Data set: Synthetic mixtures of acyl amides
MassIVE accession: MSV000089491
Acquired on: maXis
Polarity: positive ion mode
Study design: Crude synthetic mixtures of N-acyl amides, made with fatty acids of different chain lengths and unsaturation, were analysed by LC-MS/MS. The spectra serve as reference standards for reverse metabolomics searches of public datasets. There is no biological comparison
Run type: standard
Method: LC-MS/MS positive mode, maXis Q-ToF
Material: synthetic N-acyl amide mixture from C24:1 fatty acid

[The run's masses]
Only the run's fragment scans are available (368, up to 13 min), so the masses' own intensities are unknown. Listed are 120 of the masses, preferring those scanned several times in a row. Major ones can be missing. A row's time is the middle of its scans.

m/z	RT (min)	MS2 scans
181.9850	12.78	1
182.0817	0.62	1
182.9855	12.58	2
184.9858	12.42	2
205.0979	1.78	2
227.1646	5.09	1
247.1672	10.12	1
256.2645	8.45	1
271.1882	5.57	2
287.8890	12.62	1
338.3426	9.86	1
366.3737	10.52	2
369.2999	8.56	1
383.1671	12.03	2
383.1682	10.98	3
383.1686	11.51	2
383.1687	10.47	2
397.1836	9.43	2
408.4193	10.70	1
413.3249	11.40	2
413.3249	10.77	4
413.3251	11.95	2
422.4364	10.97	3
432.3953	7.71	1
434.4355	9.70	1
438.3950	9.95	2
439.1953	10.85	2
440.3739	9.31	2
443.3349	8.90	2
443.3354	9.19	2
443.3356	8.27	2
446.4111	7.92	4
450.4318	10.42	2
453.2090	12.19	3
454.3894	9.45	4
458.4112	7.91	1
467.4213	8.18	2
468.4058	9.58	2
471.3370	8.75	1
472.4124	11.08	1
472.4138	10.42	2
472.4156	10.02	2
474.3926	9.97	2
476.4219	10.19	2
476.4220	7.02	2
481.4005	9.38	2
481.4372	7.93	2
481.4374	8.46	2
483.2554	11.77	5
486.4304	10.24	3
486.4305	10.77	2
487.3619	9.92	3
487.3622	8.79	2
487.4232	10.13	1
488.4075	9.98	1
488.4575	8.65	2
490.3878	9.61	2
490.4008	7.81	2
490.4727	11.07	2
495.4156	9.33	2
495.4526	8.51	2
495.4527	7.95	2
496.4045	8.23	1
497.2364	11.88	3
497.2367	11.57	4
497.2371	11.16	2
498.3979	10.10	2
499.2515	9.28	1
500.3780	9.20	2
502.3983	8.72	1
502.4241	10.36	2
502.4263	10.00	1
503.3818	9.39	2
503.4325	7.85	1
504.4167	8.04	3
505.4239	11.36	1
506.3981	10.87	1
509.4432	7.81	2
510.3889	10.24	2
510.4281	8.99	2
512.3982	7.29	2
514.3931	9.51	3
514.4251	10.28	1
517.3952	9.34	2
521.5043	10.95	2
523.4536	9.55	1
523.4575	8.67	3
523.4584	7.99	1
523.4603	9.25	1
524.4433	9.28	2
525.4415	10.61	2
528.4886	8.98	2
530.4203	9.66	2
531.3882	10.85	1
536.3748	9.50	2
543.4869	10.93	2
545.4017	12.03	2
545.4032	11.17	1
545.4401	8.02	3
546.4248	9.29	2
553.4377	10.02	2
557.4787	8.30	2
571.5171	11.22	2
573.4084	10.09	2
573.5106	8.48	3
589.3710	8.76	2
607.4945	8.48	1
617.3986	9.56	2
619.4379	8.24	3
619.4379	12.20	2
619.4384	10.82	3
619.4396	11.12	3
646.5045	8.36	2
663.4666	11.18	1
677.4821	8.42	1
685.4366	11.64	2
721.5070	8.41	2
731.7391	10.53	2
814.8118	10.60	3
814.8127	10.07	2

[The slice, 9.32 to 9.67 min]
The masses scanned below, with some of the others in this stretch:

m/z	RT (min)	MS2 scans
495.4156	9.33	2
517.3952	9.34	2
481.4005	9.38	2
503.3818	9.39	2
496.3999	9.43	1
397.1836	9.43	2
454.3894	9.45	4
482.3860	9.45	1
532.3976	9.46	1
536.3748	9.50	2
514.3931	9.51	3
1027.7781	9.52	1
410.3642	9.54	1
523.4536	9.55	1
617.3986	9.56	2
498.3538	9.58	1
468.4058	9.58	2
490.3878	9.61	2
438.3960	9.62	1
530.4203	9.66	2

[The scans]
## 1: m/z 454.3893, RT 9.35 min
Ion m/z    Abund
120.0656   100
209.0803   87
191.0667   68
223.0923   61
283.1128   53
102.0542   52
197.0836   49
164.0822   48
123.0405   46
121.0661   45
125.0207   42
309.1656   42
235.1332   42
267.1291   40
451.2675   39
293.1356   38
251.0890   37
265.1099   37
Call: Composition C27H52NO4+; not identified further. A better scan would help confirm this.

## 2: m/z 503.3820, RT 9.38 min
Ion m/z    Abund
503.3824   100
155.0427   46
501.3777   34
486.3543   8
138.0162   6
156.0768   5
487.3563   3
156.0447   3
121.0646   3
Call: C28H52N2NaO4+; most likely C28H52N2O4 as [M+Na]+. No structure assigned. Class: Carboxylic acids and derivatives. Another ion of the same compound would help confirm this.
Fragment ions:
  m/z 121.0646 C8H9O+
  m/z 138.0162 C4H5NNaO3+
  m/z 155.0427 C4H8N2NaO3+
  m/z 486.3543 C28H49NNaO4+

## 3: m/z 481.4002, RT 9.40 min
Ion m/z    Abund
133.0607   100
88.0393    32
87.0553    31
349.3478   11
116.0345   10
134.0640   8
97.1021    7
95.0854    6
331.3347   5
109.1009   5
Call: Elutes with scan 2, and the two masses fit one molecule, C28H52N2O4, as [M+Na]+ there and [M+H]+ here. So this ion is probably C28H53N2O4+.
Fragment ions:
  m/z 87.0553 C3H7N2O+
  m/z 88.0393 C3H6NO2+
  m/z 95.0854 C7H11+
  m/z 97.1021 C7H13+
  m/z 109.1009 C8H13+
  m/z 116.0345 C4H6NO3+
  m/z 133.0607 C4H9N2O3+
  m/z 349.3478 C24H45O+

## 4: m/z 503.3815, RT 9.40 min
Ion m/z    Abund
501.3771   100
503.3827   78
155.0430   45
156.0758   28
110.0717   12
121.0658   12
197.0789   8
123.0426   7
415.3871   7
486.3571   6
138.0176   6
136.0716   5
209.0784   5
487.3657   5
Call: Composition C28H52N2NaO4+; not identified further. Another ion of the same compound would help confirm this.

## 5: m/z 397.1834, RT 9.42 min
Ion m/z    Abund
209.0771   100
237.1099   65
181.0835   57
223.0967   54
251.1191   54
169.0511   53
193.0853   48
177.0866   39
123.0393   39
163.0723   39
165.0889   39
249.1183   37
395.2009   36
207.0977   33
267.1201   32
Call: Tentative composition C18H30NaO8+. The call may need more than this one scan.

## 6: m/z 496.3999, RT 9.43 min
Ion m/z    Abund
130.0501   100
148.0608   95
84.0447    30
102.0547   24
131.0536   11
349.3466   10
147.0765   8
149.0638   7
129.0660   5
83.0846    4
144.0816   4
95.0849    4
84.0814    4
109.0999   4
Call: C29H53NO5, seen as [M+H]+: FA 24:1 amide of glutamic acid.
Fragment ions:
  m/z 84.0447 C4H6NO+
  m/z 84.0814 C5H10N+
  m/z 95.0849 C7H11+
  m/z 102.0547 C4H8NO2+
  m/z 130.0501 C5H8NO3+
  m/z 144.0816 C10H10N+
  m/z 148.0608 C5H10NO4+
  m/z 349.3466 C24H45O+

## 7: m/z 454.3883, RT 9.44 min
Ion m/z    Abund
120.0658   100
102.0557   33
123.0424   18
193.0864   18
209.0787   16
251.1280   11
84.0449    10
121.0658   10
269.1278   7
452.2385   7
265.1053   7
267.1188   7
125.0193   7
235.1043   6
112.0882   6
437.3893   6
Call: Tentative composition C27H52NO4+. Class: Carboxylic acids and derivatives.
Fragment ions:
  m/z 84.0449 C4H6NO+
  m/z 102.0557 C4H8NO2+
  m/z 120.0658 C4H10NO3+
  m/z 121.0658 C8H9O+
  m/z 193.0864 C11H13O3+

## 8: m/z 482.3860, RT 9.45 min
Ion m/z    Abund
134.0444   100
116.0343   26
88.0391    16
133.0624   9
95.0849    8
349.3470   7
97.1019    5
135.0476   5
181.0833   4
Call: [M+H]+ of FA 24:1 amide of aspartic acid, C28H51NO5; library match, given at the level the spectrum supports.
Fragment ions:
  m/z 88.0391 C3H6NO2+
  m/z 95.0849 C7H11+
  m/z 97.1019 C7H13+
  m/z 116.0343 C4H6NO3+
  m/z 134.0444 C4H8NO4+
  m/z 349.3470 C24H45O+

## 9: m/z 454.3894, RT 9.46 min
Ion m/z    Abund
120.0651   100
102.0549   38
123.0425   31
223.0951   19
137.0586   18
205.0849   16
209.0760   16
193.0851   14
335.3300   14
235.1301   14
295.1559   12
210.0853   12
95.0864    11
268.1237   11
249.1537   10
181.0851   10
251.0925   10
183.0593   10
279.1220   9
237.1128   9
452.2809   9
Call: Composition C27H52NO4+; not identified further.

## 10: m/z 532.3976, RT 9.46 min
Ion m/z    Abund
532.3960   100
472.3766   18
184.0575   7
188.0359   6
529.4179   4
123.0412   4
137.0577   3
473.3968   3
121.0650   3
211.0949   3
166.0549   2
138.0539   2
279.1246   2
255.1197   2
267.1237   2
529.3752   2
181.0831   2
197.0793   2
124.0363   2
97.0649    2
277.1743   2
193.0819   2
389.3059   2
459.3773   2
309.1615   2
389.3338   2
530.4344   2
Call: Precursor loses C2H4O2 to 472.3766. Fragments with one fitting formula: 121.0650 C8H9O+, 97.0649 C6H9O+.

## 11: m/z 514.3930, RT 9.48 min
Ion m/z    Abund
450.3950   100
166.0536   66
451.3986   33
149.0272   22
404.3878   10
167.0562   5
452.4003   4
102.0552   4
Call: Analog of FA 24:1 amide of methionine; mass difference +15.9949, +O. (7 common, 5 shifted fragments) Likely C29H55NO4S, observed as [M+H]+. The link is tentative.
Fragment ions:
  m/z 102.0552 C4H8NO2+
  m/z 149.0272 C5H9O3S+
  m/z 166.0536 C5H12NO3S+
  m/z 404.3878 C27H50NO+
  m/z 450.3950 C28H52NO3+

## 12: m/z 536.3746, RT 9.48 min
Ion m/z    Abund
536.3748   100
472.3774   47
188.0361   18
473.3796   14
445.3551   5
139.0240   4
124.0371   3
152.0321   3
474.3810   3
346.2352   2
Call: Comes out with scan 11, and together they fit one molecule, C29H55NO4S, as [M+H]+ there and [M+Na]+ here. The ion is then C29H55NNaO4S+.
Fragment ions:
  m/z 124.0371 C4H7NNaO2+
  m/z 152.0321 C5H7NNaO3+
  m/z 188.0361 C5H11NNaO3S+
  m/z 346.2352 C19H33NNaO3+
  m/z 472.3774 C28H51NNaO3+
  m/z 536.3748 C29H55NNaO4S+ (precursor)

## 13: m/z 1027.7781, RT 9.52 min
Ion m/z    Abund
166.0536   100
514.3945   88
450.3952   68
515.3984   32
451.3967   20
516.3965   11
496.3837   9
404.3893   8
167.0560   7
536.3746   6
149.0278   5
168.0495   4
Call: Comes out with scan 11, and the two masses fit one molecule, C29H55NO4S, as [M+H]+ there and [2M+H]+ here. The ion is then C58H111N2O8S2+.
Fragment ions:
  m/z 149.0278 C5H9O3S+
  m/z 166.0536 C5H12NO3S+
  m/z 404.3893 C27H50NO+
  m/z 450.3952 C28H52NO3+
  m/z 514.3945 C29H56NO4S+

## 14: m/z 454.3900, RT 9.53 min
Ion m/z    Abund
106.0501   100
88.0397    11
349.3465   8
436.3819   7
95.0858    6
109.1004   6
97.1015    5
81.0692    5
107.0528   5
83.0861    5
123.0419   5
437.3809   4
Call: Composition C27H52NO4+; not identified further.
Fragment ions:
  m/z 81.0692 C6H9+
  m/z 83.0861 C6H11+
  m/z 88.0397 C3H6NO2+
  m/z 95.0858 C7H11+
  m/z 97.1015 C7H13+
  m/z 106.0501 C3H8NO3+
  m/z 109.1004 C8H13+
  m/z 349.3465 C24H45O+

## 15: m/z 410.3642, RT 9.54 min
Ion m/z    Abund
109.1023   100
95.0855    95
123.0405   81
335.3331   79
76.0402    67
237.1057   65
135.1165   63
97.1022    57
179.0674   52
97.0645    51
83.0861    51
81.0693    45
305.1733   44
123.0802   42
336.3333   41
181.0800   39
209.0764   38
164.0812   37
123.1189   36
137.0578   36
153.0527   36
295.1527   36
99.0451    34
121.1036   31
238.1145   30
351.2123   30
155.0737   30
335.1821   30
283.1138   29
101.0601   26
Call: A weak lead: FA 23:1 amide of glycine, C25H47NO3, [M+H]+.

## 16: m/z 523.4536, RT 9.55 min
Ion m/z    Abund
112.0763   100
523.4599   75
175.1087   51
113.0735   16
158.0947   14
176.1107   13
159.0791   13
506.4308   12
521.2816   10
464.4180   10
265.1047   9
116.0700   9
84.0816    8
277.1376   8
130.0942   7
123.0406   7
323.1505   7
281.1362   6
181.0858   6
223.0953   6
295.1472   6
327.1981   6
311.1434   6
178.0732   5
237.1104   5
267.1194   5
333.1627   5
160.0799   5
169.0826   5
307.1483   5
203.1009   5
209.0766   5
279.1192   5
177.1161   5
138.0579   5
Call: Fragments with one fitting formula: 112.0763 C6H10NO+, 84.0816 C5H10N+.

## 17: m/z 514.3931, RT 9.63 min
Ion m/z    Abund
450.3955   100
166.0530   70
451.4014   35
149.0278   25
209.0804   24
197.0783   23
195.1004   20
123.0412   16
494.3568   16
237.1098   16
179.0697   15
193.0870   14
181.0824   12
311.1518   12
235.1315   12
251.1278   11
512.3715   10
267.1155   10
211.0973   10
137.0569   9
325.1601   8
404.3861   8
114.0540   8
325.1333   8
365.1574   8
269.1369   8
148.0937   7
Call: C29H56NO4S+; most likely C29H55NO4S as [M+H]+. No structure assigned.
Fragment ions:
  m/z 149.0278 C5H9O3S+
  m/z 166.0530 C5H12NO3S+
  m/z 179.0697 C10H11O3+
  m/z 193.0870 C11H13O3+
  m/z 209.0804 C11H13O4+
  m/z 211.0973 C11H15O4+
  m/z 251.1278 C14H19O4+
  m/z 269.1369 C18H21S+
  m/z 450.3955 C28H52NO3+

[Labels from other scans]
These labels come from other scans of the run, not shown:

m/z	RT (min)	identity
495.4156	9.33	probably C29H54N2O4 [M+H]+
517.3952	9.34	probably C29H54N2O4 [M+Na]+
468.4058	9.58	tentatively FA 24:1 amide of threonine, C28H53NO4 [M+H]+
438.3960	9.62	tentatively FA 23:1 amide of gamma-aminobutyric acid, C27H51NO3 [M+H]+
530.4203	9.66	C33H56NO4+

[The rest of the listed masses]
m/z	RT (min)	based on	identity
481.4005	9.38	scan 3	probably C28H52N2O4 [M+H]+
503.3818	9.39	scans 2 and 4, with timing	probably [M+Na]+ of the molecule that gives 481.4005 (C28H52N2O4)
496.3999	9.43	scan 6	putatively FA 24:1 amide of glutamic acid, C29H53NO5 [M+H]+
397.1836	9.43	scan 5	tentatively C18H30NaO8+
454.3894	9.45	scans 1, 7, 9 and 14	probably C27H52NO4+
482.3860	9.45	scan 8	putatively FA 24:1 amide of aspartic acid, C28H51NO5 [M+H]+
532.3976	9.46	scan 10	unassigned
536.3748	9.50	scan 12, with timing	probably [M+Na]+ of the molecule that gives 514.3931 (C29H55NO4S)
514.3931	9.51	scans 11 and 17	probably C29H55NO4S [M+H]+
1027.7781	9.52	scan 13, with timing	probably [2M+H]+ of the molecule that gives 514.3931 (C29H55NO4S)
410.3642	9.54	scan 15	tentatively FA 23:1 amide of glycine, C25H47NO3 [M+H]+
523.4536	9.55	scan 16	unassigned
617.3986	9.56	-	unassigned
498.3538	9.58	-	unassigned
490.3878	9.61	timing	probably [M+Na]+ of the molecule that gives 468.4058 (tentatively FA 24:1 amide of threonine)

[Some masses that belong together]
- At 9.38 min, 2 masses probably come from one molecule, C28H52N2O4: 481.4005 [M+H]+ and 503.3818 [M+Na]+.
- At 9.51 min, 3 masses probably come from one molecule, C29H55NO4S: 514.3931 [M+H]+, 536.3748 [M+Na]+ and 1027.7781 [2M+H]+.
- At 9.58 min, 2 masses probably come from one molecule, tentatively FA 24:1 amide of threonine (C28H53NO4): 468.4058 [M+H]+ and 490.3878 [M+Na]+.